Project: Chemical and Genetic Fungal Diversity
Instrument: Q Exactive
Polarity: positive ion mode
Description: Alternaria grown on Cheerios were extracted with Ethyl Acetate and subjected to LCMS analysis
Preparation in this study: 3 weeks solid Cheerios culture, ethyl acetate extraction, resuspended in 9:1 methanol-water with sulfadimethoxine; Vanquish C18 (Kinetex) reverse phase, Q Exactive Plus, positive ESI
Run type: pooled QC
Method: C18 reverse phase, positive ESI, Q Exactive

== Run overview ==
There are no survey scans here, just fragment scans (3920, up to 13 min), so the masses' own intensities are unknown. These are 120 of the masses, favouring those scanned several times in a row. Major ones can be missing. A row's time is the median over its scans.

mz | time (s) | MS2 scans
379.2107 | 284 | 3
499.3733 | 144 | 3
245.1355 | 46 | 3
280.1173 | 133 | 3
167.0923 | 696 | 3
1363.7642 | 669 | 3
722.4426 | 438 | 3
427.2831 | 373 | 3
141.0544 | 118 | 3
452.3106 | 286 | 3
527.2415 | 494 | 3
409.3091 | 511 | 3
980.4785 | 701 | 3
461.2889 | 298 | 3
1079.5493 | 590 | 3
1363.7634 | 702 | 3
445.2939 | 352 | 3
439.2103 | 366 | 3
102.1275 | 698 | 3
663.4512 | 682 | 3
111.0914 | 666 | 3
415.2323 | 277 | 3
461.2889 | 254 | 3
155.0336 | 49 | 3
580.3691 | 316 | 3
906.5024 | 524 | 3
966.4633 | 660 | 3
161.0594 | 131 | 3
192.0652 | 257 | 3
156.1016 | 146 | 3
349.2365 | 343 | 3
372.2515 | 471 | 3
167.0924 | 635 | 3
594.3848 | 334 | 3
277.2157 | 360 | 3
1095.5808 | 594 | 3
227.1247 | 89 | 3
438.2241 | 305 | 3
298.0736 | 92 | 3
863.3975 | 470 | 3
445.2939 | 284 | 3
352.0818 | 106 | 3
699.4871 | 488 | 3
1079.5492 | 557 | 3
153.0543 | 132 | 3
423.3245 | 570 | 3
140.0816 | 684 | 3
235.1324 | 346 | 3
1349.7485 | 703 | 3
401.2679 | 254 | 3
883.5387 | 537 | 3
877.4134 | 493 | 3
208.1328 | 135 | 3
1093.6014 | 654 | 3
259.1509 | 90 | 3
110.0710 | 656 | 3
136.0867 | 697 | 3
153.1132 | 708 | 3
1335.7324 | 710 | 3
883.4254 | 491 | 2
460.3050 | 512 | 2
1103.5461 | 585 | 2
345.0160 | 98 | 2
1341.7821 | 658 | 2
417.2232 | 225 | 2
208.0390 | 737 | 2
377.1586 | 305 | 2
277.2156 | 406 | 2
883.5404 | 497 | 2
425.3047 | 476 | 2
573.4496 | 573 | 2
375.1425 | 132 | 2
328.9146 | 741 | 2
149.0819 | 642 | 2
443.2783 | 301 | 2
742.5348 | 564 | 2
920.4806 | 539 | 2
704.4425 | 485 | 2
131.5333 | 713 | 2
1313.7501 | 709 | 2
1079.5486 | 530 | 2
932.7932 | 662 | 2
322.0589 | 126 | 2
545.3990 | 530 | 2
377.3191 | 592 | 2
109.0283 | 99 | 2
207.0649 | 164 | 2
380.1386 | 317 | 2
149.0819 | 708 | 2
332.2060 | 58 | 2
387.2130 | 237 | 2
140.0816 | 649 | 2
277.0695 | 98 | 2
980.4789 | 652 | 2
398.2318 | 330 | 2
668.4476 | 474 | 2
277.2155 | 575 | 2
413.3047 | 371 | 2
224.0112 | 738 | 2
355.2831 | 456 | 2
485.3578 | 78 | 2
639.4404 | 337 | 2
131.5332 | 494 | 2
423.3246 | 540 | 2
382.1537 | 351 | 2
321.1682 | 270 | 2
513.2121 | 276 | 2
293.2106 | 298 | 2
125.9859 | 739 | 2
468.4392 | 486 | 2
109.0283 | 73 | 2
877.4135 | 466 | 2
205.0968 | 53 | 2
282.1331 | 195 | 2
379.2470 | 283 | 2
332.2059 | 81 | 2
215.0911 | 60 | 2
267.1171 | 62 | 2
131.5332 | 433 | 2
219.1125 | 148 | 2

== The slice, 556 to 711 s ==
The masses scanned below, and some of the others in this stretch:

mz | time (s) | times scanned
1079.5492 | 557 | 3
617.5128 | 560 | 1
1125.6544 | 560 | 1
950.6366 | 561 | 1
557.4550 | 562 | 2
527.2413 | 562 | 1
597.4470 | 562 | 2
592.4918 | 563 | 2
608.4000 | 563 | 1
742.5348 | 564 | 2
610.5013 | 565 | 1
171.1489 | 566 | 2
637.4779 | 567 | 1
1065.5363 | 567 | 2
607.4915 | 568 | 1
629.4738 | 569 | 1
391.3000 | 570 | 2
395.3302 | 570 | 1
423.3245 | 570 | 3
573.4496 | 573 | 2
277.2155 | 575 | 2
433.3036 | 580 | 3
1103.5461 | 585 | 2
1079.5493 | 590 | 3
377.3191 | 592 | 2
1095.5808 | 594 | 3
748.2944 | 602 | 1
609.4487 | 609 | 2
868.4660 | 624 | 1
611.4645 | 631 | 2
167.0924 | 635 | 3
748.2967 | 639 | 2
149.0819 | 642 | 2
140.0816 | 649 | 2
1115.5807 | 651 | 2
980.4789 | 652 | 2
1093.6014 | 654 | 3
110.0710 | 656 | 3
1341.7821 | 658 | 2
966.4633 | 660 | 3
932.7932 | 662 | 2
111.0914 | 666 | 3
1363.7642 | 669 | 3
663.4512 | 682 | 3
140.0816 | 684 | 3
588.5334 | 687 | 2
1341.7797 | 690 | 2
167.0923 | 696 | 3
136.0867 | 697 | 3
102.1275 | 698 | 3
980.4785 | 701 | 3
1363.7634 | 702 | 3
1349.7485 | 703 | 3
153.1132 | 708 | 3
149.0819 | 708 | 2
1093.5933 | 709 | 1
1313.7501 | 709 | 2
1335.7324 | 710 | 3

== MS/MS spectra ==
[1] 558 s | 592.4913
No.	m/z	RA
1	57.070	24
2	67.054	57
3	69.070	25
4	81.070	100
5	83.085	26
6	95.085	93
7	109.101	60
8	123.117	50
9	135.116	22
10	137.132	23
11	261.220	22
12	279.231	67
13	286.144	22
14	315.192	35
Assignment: Ion C36H66NO5+, likely [M+NH4]+ of C36H62O5; structure open. Confidence 0.86.
Assigned peaks:
- 57.070 C4H9+
- 67.054 C5H7+
- 69.070 C5H9+
- 81.070 C6H9+
- 83.085 C6H11+
- 95.085 C7H11+
- 109.101 C8H13+
- 123.117 C9H15+
- 135.116 C10H15+
- 137.132 C10H17+
- 261.220 C18H29O+
- 279.231 C18H31O2+

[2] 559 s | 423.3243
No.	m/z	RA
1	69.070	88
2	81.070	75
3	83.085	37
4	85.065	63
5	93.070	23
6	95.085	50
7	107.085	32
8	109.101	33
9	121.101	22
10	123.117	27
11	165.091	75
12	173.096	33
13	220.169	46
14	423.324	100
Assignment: Ion formula probably C29H43O2+. Confidence 0.81. Class: Prenol lipids.
Ranked candidates:
- CC(C)=CCCC(C)=CC=CC(C)=CCCC1(C)CCc2c(C)c(O)c(C)c(C)c2O1 as [M+H]+: 13%
- Vatiquinone, CC(C)=CCCC(C)=CCCC(C)=CCCC(C)(O)CCC1=C(C)C(=O)C(C)=C(C)C1=O as [M+H-H2O]+: 7%
- none of these: 80%
Assigned peaks:
- 69.070 C5H9+
- 81.070 C6H9+
- 83.085 C6H11+
- 85.065 C5H9O+
- 93.070 C7H9+
- 95.085 C7H11+
- 107.085 C8H11+
- 109.101 C8H13+
- 121.101 C9H13+
- 123.117 C9H15+
- 165.091 C10H13O2+
- 173.096 C12H13O+
- 423.324 precursor

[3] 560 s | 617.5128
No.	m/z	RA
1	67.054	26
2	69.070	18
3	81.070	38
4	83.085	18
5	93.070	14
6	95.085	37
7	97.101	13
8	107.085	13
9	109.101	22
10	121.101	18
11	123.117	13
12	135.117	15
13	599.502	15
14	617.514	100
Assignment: Ion formula probably C39H69O5+. Confidence 0.70.
Assigned peaks:
- 67.054 C5H7+
- 69.070 C5H9+
- 81.070 C6H9+
- 83.085 C6H11+
- 93.070 C7H9+
- 95.085 C7H11+
- 97.101 C7H13+
- 107.085 C8H11+
- 109.101 C8H13+
- 121.101 C9H13+
- 123.117 C9H15+
- 135.117 C10H15+
- 599.502 C39H67O4+
- 617.514 precursor

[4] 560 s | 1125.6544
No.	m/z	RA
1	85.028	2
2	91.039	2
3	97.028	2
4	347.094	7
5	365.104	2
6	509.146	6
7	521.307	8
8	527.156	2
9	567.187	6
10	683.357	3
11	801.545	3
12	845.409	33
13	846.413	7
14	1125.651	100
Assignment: Small ions: 97.028 C5H5O2+, 91.039 C3H7O3+, 85.028 C4H5O2+.

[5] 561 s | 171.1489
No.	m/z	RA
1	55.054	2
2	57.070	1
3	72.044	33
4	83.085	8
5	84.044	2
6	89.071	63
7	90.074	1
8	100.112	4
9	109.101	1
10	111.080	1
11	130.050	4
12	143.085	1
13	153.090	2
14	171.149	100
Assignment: Tentatively 3-Cyclohexyl-1,1-dimethylurea, CN(C)C(=O)NC1CCCCC1 (C9H18N2O, [M+H]+). Confidence 0.65.
Ranked candidates for C9H18N2O [M+H]+:
- 3-Cyclohexyl-1,1-dimethylurea, CN(C)C(=O)NC1CCCCC1: 65%
- none of these: 35%
Assigned peaks:
- 72.044 C3H6NO+
- 83.085 C6H11+
- 89.071 C3H9N2O+
- 100.112 C6H14N+
- 171.149 precursor

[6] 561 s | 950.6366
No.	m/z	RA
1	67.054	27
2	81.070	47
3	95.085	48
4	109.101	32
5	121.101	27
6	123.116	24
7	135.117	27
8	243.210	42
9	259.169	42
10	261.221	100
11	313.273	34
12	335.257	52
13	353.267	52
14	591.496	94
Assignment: Small ions: 135.117 C10H15+, 123.116 C9H15+, 121.101 C9H13+, 109.101 C8H13+, 95.085 C7H11+, 81.070 C6H9+, 67.054 C5H7+.

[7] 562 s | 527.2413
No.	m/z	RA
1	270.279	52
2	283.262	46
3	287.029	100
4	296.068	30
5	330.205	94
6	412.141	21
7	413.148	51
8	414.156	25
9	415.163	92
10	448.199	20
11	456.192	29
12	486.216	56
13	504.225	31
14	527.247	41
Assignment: Ranked ion formulas (unconfirmed): C25H39N2O8S+ 0.12.

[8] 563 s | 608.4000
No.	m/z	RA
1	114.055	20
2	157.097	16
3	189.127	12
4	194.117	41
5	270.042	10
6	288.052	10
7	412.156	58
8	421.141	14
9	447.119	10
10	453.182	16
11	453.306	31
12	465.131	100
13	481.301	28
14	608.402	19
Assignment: Ion C31H54N5O7+, likely [M+H]+ of C31H53N5O7; structure open.

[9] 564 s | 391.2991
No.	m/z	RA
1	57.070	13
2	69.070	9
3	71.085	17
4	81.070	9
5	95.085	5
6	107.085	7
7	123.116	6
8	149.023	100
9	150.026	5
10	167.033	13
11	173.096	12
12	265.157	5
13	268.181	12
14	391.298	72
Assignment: Ion formula probably C28H39O+. This ion alone may not settle the call.

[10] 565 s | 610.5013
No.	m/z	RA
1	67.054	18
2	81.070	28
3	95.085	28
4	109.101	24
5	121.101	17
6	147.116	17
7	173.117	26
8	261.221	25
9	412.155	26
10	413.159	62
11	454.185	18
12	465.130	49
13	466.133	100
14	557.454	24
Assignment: Ion C36H68NO6+, likely [M+NH4]+ of C36H64O6; structure open. This scan alone may not settle the call. Confidence 0.90.
Assigned peaks:
- 67.054 C5H7+
- 81.070 C6H9+
- 95.085 C7H11+
- 109.101 C8H13+
- 121.101 C9H13+
- 147.116 C11H15+
- 173.117 C9H17O3+
- 261.221 C18H29O+
- 557.454 C36H61O4+

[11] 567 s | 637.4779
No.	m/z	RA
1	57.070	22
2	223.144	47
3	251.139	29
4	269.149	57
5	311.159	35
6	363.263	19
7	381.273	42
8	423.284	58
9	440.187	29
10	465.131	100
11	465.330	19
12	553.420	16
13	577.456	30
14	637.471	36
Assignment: Ion formula probably C39H66NaO5+. This ion alone may not settle the call.

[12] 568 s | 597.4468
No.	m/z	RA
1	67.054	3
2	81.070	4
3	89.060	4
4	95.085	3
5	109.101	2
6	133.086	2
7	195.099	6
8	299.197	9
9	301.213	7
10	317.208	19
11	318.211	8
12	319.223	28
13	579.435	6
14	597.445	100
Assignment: Comes out with scan 1, and together they fit one molecule, C36H62O5, as [M+NH4]+ there and [M+Na]+ here. The ion is then C36H62NaO5+.
Assigned peaks:
- 67.054 C5H7+
- 81.070 C6H9+
- 95.085 C7H11+
- 109.101 C8H13+
- 195.099 C9H16NaO3+
- 299.197 C18H28NaO2+
- 301.213 C18H30NaO2+
- 317.208 C18H30NaO3+
- 319.223 C18H32NaO3+
- 597.445 precursor

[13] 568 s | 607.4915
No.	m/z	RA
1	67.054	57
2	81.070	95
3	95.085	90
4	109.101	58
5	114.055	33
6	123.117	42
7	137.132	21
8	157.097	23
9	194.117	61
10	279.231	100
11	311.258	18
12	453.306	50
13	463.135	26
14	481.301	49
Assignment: Ion formula probably C37H67O6+.
Assigned peaks:
- 67.054 C5H7+
- 81.070 C6H9+
- 95.085 C7H11+
- 109.101 C8H13+
- 123.117 C9H15+
- 137.132 C10H17+
- 279.231 C18H31O2+
- 311.258 C19H35O3+

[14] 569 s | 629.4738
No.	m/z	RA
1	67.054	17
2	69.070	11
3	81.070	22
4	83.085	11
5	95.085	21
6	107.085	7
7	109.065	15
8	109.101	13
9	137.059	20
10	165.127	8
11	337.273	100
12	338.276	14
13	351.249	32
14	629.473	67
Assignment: Ion formula probably C37H66NaO6+.
Assigned peaks:
- 67.054 C5H7+
- 69.070 C5H9+
- 81.070 C6H9+
- 83.085 C6H11+
- 95.085 C7H11+
- 107.085 C8H11+
- 109.065 C7H9O+
- 109.101 C8H13+
- 137.059 C8H9O2+
- 165.127 C11H17O+
- 337.273 C21H37O3+
- 351.249 C19H36NaO4+
- 629.473 precursor

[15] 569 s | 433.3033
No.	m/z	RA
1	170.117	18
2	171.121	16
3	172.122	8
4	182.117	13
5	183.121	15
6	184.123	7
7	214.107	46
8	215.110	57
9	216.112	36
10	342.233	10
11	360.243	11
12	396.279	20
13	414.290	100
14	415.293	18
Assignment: Small ions: 170.117 C9H16NO2+.

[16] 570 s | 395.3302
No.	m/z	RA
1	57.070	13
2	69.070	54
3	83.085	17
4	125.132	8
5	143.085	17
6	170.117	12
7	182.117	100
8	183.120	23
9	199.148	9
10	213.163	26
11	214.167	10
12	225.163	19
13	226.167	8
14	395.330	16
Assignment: Composition C28H43O+; not identified further. Confidence 0.99.
Ranked candidates for C28H42O [M+H]+:
- CC(C)C(C)C=CC(C)C1CC=C2C3=C(CCC21C)C1(C)CCC(O)CC1=CC3: 31%
- none of these: 69%
Assigned peaks:
- 57.070 C4H9+
- 69.070 C5H9+
- 83.085 C6H11+
- 125.132 C9H17+
- 143.085 C11H11+
- 199.148 C15H19+
- 213.163 C16H21+
- 225.163 C17H21+
- 395.330 precursor

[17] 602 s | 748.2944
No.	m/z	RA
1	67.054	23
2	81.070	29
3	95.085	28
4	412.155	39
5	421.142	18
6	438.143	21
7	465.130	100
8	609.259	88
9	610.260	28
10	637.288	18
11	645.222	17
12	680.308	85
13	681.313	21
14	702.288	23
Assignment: Neutral losses: CH2O2 to 702.288. Small ions: 95.085 C7H11+, 81.070 C6H9+, 67.054 C5H7+.

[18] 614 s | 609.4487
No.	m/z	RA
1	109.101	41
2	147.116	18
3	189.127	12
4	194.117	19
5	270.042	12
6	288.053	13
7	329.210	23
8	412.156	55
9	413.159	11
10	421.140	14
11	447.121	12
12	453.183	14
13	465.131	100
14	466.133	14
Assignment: Composition C39H61O5+; not identified further. This scan alone may not settle the call. Some main peaks are unassigned, so the spectrum may be mixed.

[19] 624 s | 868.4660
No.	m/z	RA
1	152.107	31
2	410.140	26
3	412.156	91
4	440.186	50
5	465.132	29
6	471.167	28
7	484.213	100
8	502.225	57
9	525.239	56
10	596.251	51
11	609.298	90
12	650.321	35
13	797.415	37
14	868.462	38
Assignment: Small ions: 152.107 C9H14NO+.

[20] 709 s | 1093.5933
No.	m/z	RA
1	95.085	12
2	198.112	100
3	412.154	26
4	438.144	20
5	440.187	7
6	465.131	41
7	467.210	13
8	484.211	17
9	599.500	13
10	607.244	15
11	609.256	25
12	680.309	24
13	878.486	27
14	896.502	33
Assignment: Small ions: 95.085 C7H11+.

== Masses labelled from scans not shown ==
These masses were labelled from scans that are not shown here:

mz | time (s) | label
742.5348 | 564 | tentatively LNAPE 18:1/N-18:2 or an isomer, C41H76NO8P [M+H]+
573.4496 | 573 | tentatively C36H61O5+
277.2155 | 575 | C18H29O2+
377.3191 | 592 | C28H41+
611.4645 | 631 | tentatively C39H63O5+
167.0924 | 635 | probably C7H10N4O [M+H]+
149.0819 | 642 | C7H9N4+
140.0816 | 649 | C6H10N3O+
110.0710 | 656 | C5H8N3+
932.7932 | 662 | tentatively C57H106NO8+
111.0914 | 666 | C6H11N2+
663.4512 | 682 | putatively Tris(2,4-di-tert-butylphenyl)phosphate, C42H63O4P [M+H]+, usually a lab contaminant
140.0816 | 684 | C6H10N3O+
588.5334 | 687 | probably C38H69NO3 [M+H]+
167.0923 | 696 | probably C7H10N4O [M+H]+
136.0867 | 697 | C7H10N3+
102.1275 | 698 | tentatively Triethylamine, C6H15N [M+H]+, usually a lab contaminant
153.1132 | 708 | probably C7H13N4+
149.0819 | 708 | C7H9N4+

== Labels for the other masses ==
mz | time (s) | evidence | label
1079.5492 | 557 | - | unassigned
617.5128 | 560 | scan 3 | tentatively C39H69O5+
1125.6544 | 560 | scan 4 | unassigned
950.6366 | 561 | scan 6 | unassigned
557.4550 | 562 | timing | probably [M+H-2H2O]+ of the molecule that gives 610.5013 (C36H64O6)
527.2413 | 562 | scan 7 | unassigned
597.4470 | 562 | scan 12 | probably C36H62O5 [M+Na]+
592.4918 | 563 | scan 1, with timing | probably [M+NH4]+ of the molecule that gives 597.4470 (C36H62O5)
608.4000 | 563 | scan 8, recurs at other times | probably C31H53N5O7 [M+H]+ (perhaps background, or a peak's tail)
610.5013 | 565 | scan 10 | probably C36H64O6 [M+NH4]+
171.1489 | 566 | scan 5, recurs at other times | tentatively 3-Cyclohexyl-1,1-dimethylurea, C9H18N2O [M+H]+ (perhaps background, or a peak's tail)
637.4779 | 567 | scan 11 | tentatively C39H66NaO5+
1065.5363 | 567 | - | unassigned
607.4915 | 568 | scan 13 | tentatively C37H67O6+
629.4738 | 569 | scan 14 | tentatively C37H66NaO6+
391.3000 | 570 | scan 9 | tentatively C28H39O+
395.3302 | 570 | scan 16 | C28H43O+
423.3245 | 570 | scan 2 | tentatively C29H43O2+
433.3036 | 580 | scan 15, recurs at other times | unassigned (perhaps background, or a peak's tail)
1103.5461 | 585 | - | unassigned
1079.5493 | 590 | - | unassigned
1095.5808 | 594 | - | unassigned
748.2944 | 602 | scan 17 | unassigned
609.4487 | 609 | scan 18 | probably C39H61O5+ (the spectrum may be mixed)
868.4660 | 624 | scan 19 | unassigned
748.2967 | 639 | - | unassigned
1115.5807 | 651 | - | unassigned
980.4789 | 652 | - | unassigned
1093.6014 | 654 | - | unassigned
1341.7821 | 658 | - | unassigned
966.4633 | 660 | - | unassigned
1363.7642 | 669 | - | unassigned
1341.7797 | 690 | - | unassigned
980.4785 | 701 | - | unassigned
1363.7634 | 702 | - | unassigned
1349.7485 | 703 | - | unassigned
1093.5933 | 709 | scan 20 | unassigned
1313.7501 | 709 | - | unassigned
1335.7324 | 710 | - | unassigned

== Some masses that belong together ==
- At 562 s, 2 masses probably come from one molecule, C36H62O5: 597.4470 [M+Na]+ and 592.4918 [M+NH4]+.
- At 565 s, 2 masses probably come from one molecule, C36H64O6: 610.5013 [M+NH4]+ and 557.4550 [M+H-2H2O]+.